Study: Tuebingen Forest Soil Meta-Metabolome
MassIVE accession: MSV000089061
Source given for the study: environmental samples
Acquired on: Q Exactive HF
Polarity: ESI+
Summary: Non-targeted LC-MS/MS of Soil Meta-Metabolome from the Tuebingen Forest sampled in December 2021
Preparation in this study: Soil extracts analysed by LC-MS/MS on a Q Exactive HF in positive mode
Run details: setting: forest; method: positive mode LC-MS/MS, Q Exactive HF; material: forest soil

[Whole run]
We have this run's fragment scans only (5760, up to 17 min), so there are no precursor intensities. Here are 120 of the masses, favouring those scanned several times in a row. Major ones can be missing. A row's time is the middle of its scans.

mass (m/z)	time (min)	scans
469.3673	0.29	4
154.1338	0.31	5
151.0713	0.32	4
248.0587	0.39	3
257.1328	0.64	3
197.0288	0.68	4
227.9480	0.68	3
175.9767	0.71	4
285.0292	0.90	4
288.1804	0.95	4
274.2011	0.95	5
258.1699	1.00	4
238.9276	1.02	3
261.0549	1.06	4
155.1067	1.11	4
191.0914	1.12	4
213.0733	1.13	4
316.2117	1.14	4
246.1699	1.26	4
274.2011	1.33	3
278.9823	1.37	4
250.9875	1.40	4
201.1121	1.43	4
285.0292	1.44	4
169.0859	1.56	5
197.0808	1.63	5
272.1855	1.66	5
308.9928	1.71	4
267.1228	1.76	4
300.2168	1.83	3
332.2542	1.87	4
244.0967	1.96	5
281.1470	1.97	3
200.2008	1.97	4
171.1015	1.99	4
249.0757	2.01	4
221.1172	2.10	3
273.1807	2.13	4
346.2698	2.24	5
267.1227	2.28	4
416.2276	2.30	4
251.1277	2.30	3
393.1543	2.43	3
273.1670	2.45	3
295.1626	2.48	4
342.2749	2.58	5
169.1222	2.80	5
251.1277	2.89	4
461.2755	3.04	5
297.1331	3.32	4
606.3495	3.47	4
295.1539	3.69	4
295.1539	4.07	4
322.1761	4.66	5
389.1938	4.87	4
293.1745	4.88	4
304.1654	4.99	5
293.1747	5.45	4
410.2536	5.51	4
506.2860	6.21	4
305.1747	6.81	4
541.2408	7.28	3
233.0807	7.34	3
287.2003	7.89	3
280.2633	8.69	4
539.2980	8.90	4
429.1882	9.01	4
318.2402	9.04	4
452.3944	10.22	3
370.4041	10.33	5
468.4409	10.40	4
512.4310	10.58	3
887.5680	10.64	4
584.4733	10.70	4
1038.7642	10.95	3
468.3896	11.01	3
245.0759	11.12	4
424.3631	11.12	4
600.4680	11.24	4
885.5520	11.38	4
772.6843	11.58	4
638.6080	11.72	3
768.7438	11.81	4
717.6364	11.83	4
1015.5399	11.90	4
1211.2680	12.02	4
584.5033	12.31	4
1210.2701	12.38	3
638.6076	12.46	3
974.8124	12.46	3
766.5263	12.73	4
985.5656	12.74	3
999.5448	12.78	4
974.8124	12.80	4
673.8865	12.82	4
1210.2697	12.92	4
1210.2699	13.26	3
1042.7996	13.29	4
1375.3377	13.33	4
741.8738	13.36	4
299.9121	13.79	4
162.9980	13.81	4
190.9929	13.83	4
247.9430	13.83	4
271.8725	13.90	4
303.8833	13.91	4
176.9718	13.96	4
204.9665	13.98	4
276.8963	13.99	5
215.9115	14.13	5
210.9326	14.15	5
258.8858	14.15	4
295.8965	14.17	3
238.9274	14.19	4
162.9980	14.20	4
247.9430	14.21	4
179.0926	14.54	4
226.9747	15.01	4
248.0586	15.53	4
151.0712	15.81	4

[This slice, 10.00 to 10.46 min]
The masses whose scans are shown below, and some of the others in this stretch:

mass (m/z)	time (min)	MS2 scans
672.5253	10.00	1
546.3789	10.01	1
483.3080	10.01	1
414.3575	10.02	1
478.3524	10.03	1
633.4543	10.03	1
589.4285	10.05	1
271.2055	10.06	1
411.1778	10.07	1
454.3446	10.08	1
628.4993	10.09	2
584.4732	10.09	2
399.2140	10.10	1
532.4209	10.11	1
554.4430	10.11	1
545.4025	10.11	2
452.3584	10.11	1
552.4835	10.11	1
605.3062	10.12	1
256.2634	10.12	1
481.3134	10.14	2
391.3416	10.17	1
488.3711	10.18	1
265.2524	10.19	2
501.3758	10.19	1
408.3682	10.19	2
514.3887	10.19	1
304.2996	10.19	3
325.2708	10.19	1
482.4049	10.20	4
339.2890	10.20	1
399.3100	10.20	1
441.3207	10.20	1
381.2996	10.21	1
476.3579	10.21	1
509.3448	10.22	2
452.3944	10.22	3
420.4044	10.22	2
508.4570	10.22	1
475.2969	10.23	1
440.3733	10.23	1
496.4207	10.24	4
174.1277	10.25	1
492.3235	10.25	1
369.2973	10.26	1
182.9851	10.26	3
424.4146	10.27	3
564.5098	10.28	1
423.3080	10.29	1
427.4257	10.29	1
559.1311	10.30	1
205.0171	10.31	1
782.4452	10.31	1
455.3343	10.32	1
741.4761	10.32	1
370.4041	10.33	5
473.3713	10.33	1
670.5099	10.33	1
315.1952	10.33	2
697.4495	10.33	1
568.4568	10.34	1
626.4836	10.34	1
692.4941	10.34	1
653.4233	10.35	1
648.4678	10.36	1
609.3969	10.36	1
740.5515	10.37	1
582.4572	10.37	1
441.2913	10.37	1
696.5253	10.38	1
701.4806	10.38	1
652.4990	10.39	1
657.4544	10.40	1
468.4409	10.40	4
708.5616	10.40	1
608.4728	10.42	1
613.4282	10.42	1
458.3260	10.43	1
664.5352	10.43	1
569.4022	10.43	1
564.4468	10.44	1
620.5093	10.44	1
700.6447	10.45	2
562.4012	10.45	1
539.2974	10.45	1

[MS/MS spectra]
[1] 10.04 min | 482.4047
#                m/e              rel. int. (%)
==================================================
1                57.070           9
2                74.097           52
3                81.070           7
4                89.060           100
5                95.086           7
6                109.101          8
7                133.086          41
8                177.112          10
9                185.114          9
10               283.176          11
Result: Ion formula C25H56NO7+; adduct and structure open.

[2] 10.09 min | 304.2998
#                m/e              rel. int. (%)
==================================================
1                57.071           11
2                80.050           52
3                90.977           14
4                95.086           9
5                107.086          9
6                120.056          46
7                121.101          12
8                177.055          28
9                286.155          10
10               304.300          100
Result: [M]+ of C21H38N; a weak lead is Cetylpyridinium, CCCCCCCCCCCCCCCC[n+]1ccccc1 or something close to it.

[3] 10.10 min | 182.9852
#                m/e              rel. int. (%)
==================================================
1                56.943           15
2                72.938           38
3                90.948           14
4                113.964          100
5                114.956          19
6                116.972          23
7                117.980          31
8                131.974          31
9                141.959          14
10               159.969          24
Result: Likely inorganic or metal-containing ion.

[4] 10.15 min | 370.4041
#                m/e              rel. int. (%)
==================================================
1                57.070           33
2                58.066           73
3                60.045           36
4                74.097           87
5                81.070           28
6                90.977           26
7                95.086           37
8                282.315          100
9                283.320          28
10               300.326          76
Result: Ion C24H52NO+, likely [M]+ of C24H52NO; structure open.

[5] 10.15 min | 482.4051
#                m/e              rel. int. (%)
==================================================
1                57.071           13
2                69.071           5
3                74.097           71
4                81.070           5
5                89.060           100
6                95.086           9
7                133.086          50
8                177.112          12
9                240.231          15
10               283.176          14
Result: Ion formula C25H56NO7+; adduct and structure open. Class: Organooxygen compounds.

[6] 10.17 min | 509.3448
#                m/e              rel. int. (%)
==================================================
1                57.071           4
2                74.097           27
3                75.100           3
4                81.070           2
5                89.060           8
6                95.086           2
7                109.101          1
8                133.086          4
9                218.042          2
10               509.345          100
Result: Fragments with one fitting formula: 109.101 C8H13+, 95.086 C7H11+, 89.060 C4H9O2+, 81.070 C6H9+, 74.097 C4H12N+. Commonly read as 89.060 (polyethylene glycol unit), though other structures fit. No formula scored well. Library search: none.

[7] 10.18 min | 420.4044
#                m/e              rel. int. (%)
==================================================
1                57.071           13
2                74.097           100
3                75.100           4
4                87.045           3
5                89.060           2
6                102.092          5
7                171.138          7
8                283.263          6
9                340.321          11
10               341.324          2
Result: Fragments with one fitting formula: 171.138 C10H19O2+, 74.097 C4H12N+. No formula scored well. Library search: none.

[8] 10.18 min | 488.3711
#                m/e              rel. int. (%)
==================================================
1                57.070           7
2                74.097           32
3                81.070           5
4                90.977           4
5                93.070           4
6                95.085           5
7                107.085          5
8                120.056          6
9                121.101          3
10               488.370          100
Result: Fragments with one fitting formula: 120.056 C6H6N3+, 107.085 C8H11+, 81.070 C6H9+, 74.097 C4H12N+, 57.070 C4H9+. No formula scored well. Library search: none.

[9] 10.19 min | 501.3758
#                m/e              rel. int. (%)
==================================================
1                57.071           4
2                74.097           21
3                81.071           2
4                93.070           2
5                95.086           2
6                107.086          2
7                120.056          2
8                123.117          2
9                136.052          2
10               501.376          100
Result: Fragments with one fitting formula: 123.117 C9H15+, 107.086 C8H11+, 95.086 C7H11+, 81.071 C6H9+, 74.097 C4H12N+. No formula scored well. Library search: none.

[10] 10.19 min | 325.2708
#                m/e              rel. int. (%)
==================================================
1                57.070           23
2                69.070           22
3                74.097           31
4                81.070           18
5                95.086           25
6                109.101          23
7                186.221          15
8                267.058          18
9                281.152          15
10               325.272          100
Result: Fragments with one fitting formula: 109.101 C8H13+, 95.086 C7H11+, 74.097 C4H12N+, 69.070 C5H9+, 57.070 C4H9+. No formula scored well. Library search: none.

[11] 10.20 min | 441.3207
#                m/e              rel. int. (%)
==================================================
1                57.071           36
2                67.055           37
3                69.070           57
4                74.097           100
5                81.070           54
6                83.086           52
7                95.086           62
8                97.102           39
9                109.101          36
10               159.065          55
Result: Ion formula C25H45O6+; adduct and structure open.

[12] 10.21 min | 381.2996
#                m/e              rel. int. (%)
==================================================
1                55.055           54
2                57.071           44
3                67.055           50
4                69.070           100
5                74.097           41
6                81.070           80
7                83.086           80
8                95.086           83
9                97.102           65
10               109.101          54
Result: Assigned product ions: 109.101 C8H13+, 97.102 C7H13+, 95.086 C7H11+, 83.086 C6H11+, 81.070 C6H9+, 69.070 C5H9+. Tentative composition C23H41O4+.

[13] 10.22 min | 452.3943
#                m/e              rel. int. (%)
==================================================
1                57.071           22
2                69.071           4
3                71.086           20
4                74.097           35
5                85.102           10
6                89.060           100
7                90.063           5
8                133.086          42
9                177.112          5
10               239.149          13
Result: Assigned product ions: 239.149 C10H23O6+, 85.102 C6H13+, 71.086 C5H11+, 69.071 C5H9+, 57.071 C4H9+. Ion formula C24H54NO6+; adduct and structure open.

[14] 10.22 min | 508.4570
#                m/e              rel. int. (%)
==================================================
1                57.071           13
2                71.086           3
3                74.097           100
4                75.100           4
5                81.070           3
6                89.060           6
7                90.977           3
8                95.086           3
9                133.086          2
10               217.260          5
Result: Tentative composition C28H62NO6+. The call may need more than this one scan.

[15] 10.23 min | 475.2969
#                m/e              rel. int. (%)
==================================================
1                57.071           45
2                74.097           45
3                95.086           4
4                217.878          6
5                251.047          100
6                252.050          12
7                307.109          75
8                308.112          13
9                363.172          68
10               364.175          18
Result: Ion C28H44O4P+, likely [M+H]+ of C28H43O4P; structure open. Class: Organic phosphoric acids and derivatives.

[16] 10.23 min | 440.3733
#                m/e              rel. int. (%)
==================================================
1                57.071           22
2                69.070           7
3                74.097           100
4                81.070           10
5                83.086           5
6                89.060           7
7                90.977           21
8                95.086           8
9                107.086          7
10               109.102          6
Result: Tentative composition C26H50NO4+.

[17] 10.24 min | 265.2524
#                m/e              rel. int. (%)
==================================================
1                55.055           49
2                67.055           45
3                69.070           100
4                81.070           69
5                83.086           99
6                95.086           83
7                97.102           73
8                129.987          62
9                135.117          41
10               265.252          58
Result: Ion formula C18H33O+; adduct and structure open.

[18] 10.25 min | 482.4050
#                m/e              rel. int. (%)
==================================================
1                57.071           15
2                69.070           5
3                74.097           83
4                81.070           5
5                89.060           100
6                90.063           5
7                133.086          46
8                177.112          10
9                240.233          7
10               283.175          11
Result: Ion formula C25H56NO7+; adduct and structure open.

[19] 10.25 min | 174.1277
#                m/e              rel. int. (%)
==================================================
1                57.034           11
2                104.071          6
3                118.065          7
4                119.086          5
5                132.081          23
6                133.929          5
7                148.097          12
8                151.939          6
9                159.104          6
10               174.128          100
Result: Neutral losses: C3H6 to 132.081, C4H8 to 118.065. Ion C12H16N+, likely [M+H]+ of C12H15N; structure open.

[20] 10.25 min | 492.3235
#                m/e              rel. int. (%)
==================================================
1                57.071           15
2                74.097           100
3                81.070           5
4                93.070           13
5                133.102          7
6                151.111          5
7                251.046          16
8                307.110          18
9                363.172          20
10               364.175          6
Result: Comes out with scan 15, and the two masses fit one molecule, C28H43O4P, as [M+H]+ there and [M+NH4]+ here. The ion is then C28H47NO4P+.

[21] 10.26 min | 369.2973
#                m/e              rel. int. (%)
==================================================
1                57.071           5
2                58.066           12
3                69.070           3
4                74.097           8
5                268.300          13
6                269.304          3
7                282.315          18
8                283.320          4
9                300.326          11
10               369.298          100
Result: Tentative composition C20H42NaO4+. Another ion of the same compound would help confirm this.

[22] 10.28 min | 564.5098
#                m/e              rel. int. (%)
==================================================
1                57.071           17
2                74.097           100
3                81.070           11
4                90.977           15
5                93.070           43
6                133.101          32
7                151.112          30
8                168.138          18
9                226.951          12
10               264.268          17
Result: Fragments with one fitting formula: 168.138 C10H18NO+, 151.112 C10H15O+, 93.070 C7H9+, 81.070 C6H9+, 74.097 C4H12N+. Ranked ion formulas (unconfirmed): C34H66N3O3+, score 0.40; C32H71NO4P+, score 0.11. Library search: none.

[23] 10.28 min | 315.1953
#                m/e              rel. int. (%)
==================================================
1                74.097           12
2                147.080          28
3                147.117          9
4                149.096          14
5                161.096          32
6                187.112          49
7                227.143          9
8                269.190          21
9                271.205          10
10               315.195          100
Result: Peaks explained: 187.112 C13H15O+, 161.096 C11H13O+. Ion formula C20H27O3+; adduct and structure open.
Structure candidates for C20H26O3 [M+H]+, most likely first: 12-Oxograndiflorenic acid, C=C1CC23CCC4C(C)(C(=O)O)CCCC4(C)C2=CC(=O)C1C3, p=6%; CC(C)c1ccc2c(c1)C(=O)CC1C(C)(C(=O)O)CCCC21C, p=5%; C=CC1(C)C=C2CCC3C(C)(C(=O)O)CCCC3(C)C2=CC1=O (in silico), p=5%; none of these, p=84%

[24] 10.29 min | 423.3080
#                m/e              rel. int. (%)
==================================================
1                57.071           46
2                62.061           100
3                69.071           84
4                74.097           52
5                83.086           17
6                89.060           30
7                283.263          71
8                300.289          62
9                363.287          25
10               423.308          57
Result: Neutral losses: C2H4O2 to 363.287. Fragments with one fitting formula: 89.060 C4H9O2+, 74.097 C4H12N+, 69.071 C5H9+, 62.061 C2H8NO+, 57.071 C4H9+. Commonly read as 89.060 (polyethylene glycol unit), though other structures fit. No formula scored well. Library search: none.

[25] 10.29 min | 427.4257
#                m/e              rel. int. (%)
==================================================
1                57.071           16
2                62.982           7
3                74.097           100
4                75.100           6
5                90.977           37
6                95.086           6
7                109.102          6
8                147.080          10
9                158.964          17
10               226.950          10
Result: Fragments with one fitting formula: 109.102 C8H13+, 95.086 C7H11+, 74.097 C4H12N+, 57.071 C4H9+. No formula scored well. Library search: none.

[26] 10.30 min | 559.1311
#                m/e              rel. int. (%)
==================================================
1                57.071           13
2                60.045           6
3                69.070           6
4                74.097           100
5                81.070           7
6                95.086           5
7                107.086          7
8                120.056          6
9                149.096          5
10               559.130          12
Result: Fragments with one fitting formula: 107.086 C8H11+, 81.070 C6H9+, 74.097 C4H12N+, 69.070 C5H9+, 60.045 C2H6NO+. No formula scored well. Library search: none.

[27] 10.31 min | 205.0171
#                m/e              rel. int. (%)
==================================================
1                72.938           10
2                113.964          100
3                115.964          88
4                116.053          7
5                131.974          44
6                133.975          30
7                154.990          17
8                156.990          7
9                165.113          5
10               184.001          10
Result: Likely inorganic or metal-containing ion.

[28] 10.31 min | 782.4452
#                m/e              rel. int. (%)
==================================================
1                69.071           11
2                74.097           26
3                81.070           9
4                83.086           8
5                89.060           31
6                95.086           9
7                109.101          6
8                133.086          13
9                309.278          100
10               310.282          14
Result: Fragments with one fitting formula: 95.086 C7H11+, 89.060 C4H9O2+, 81.070 C6H9+, 74.097 C4H12N+, 69.071 C5H9+. Commonly read as 89.060 (polyethylene glycol unit), though other structures fit. No formula scored well. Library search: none.

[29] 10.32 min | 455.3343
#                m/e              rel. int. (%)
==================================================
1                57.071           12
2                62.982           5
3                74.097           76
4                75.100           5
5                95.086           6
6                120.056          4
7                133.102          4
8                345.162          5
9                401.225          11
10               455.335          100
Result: Tentative composition C24H48NaO6+. Another ion of the same compound would help confirm this.

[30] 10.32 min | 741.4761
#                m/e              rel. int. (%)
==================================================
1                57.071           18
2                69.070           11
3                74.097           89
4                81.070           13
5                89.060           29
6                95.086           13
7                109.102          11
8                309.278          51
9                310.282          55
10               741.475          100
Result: Fragments with one fitting formula: 109.102 C8H13+, 95.086 C7H11+, 89.060 C4H9O2+, 81.070 C6H9+, 74.097 C4H12N+. Commonly read as 89.060 (polyethylene glycol unit), though other structures fit. No formula scored well. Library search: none.

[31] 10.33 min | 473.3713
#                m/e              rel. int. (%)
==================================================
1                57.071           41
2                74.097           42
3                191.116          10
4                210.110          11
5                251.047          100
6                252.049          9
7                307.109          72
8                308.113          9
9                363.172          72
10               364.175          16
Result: Fragments with one fitting formula: 74.097 C4H12N+. No formula scored well. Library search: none.

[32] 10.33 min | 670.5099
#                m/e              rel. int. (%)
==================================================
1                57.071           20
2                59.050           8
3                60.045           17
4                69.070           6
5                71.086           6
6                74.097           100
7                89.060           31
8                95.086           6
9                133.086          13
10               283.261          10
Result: Ion formula C34H72NO11+; adduct and structure open. A better scan would help confirm this.

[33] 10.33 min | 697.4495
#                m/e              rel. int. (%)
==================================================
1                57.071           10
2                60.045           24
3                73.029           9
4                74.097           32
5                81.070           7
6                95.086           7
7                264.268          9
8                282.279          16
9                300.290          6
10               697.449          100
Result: Fragments with one fitting formula: 95.086 C7H11+, 74.097 C4H12N+, 73.029 C3H5O2+, 60.045 C2H6NO+, 57.071 C4H9+. No formula scored well. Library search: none.

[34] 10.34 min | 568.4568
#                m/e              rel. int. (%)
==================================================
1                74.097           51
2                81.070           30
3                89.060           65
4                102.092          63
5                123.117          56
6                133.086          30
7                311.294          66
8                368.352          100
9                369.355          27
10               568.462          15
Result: Tentative composition C33H62NO6+.

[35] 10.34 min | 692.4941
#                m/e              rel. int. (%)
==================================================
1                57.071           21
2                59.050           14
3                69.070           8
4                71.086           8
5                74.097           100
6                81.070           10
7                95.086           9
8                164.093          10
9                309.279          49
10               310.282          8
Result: Tentative composition C36H70NO11+. The call may need more than this one scan.

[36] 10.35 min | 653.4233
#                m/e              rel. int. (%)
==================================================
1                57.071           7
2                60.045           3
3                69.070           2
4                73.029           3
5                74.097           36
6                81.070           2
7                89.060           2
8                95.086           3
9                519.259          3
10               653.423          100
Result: Fragments with one fitting formula: 95.086 C7H11+, 81.070 C6H9+, 74.097 C4H12N+, 73.029 C3H5O2+, 69.070 C5H9+. No formula scored well. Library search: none.

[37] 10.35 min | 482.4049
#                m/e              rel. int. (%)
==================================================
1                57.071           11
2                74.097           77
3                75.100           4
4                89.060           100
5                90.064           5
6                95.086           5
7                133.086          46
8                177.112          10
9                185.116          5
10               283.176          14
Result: Assigned ions: 283.176 C12H27O7+, 95.086 C7H11+, 57.071 C4H9+. Ion formula C25H56NO7+; adduct and structure open.

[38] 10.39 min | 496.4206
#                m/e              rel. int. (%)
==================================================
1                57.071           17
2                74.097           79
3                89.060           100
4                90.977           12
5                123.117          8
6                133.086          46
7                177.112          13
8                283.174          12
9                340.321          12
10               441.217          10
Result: Fragment formulas: 123.117 C9H15+, 57.071 C4H9+. Ion formula C26H58NO7+; adduct and structure open.

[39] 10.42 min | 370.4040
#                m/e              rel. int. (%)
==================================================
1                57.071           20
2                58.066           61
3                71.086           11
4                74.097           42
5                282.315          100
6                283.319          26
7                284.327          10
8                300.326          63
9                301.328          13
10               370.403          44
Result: Fragment formulas: 300.326 C19H42NO+, 282.315 C19H40N+, 74.097 C4H12N+, 58.066 C3H8N+. Ion formula C24H52NO+; adduct and structure open.

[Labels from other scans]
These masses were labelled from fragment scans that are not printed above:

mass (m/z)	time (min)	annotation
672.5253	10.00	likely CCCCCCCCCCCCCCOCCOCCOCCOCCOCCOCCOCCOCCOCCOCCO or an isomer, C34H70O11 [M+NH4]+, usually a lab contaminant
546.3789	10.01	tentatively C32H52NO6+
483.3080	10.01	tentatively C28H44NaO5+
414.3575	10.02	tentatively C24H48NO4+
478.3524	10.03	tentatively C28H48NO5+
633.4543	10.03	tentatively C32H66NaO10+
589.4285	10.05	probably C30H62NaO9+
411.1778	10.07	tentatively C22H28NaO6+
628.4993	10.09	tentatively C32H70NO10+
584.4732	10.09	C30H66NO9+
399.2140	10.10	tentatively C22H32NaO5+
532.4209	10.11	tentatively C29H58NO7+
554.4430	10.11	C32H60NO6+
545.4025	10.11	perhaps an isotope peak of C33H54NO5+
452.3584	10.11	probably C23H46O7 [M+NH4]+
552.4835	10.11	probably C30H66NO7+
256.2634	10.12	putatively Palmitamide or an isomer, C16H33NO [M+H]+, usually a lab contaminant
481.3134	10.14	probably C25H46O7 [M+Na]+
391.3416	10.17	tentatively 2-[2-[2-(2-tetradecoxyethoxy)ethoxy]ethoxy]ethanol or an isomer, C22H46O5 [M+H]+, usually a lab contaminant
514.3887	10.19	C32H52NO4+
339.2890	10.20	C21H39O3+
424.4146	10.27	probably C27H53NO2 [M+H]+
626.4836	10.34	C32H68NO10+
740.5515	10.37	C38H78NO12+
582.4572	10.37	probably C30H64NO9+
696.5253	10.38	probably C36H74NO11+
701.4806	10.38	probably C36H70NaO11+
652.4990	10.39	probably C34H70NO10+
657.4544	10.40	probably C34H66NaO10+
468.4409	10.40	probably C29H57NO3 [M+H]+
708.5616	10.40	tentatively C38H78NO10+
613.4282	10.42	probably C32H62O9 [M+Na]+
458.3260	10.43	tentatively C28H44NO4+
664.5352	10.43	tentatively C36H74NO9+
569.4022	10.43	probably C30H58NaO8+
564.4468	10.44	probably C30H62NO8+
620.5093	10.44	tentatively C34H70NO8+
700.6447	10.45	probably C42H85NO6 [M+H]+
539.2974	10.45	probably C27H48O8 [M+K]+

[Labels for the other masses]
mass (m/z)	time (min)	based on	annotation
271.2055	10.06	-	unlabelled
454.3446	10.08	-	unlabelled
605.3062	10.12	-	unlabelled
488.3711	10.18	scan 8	unlabelled
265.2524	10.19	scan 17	C18H33O+
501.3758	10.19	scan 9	unlabelled
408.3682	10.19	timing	probably [M+NH4]+ of the molecule that gives 391.3416 (C22H46O5), usually a lab contaminant
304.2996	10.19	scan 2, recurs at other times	tentatively Cetylpyridinium or an isomer, C21H38N [M]+, usually a lab contaminant (perhaps background, or a peak's tail)
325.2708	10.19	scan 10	unlabelled
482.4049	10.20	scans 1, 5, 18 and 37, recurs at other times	C25H56NO7+ (perhaps background, or a peak's tail)
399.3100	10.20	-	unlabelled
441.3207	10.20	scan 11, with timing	probably [M+H-H2O]+ of the molecule that gives 481.3134 (C25H46O7)
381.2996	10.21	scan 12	tentatively C23H41O4+
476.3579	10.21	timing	probably [M+NH4]+ of the molecule that gives 481.3134 (C25H46O7)
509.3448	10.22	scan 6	unlabelled
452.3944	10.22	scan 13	C24H54NO6+
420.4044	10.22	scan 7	unlabelled
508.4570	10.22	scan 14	tentatively C28H62NO6+
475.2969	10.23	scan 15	probably C28H43O4P [M+H]+
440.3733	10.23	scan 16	tentatively C26H50NO4+
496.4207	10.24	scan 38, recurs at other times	C26H58NO7+ (perhaps background, or a peak's tail)
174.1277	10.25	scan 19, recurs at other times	probably C12H15N [M+H]+ (perhaps background, or a peak's tail)
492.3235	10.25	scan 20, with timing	probably [M+NH4]+ of the molecule that gives 475.2969 (C28H43O4P)
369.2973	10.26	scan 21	tentatively C20H42NaO4+
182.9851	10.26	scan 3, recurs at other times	probably an inorganic or metal-containing ion (perhaps background, or a peak's tail)
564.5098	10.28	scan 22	unlabelled
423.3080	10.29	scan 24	unlabelled
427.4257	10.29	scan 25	unlabelled
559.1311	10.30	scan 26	unlabelled
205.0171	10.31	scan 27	probably an inorganic or metal-containing ion
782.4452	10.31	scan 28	unlabelled
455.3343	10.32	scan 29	tentatively C24H48NaO6+
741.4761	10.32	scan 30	unlabelled
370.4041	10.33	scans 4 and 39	probably C24H52NO [M]+
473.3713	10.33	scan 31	unlabelled
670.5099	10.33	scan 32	probably C34H72NO11+
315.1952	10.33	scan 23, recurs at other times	C20H27O3+ (perhaps background, or a peak's tail)
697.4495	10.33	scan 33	unlabelled
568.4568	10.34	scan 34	tentatively C33H62NO6+
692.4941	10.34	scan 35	tentatively C36H70NO11+
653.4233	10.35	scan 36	unlabelled
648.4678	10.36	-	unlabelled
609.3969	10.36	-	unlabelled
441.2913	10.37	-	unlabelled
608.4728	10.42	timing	probably [M+NH4]+ of the molecule that gives 613.4282 (C32H62O9)
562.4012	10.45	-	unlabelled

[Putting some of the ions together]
- At 10.14 min, 3 masses probably come from one molecule, C25H46O7: 481.3134 [M+Na]+, 476.3579 [M+NH4]+ and 441.3207 [M+H-H2O]+.
- At 10.17 min, 2 masses probably come from one molecule, tentatively 2-[2-[2-(2-tetradecoxyethoxy)ethoxy]ethoxy]ethanol or an isomer (C22H46O5), usually a lab contaminant: 391.3416 [M+H]+ and 408.3682 [M+NH4]+.
- At 10.23 min, 2 masses probably come from one molecule, C28H43O4P: 475.2969 [M+H]+ and 492.3235 [M+NH4]+.
- At 10.42 min, 2 masses probably come from one molecule, C32H62O9: 613.4282 [M+Na]+ and 608.4728 [M+NH4]+.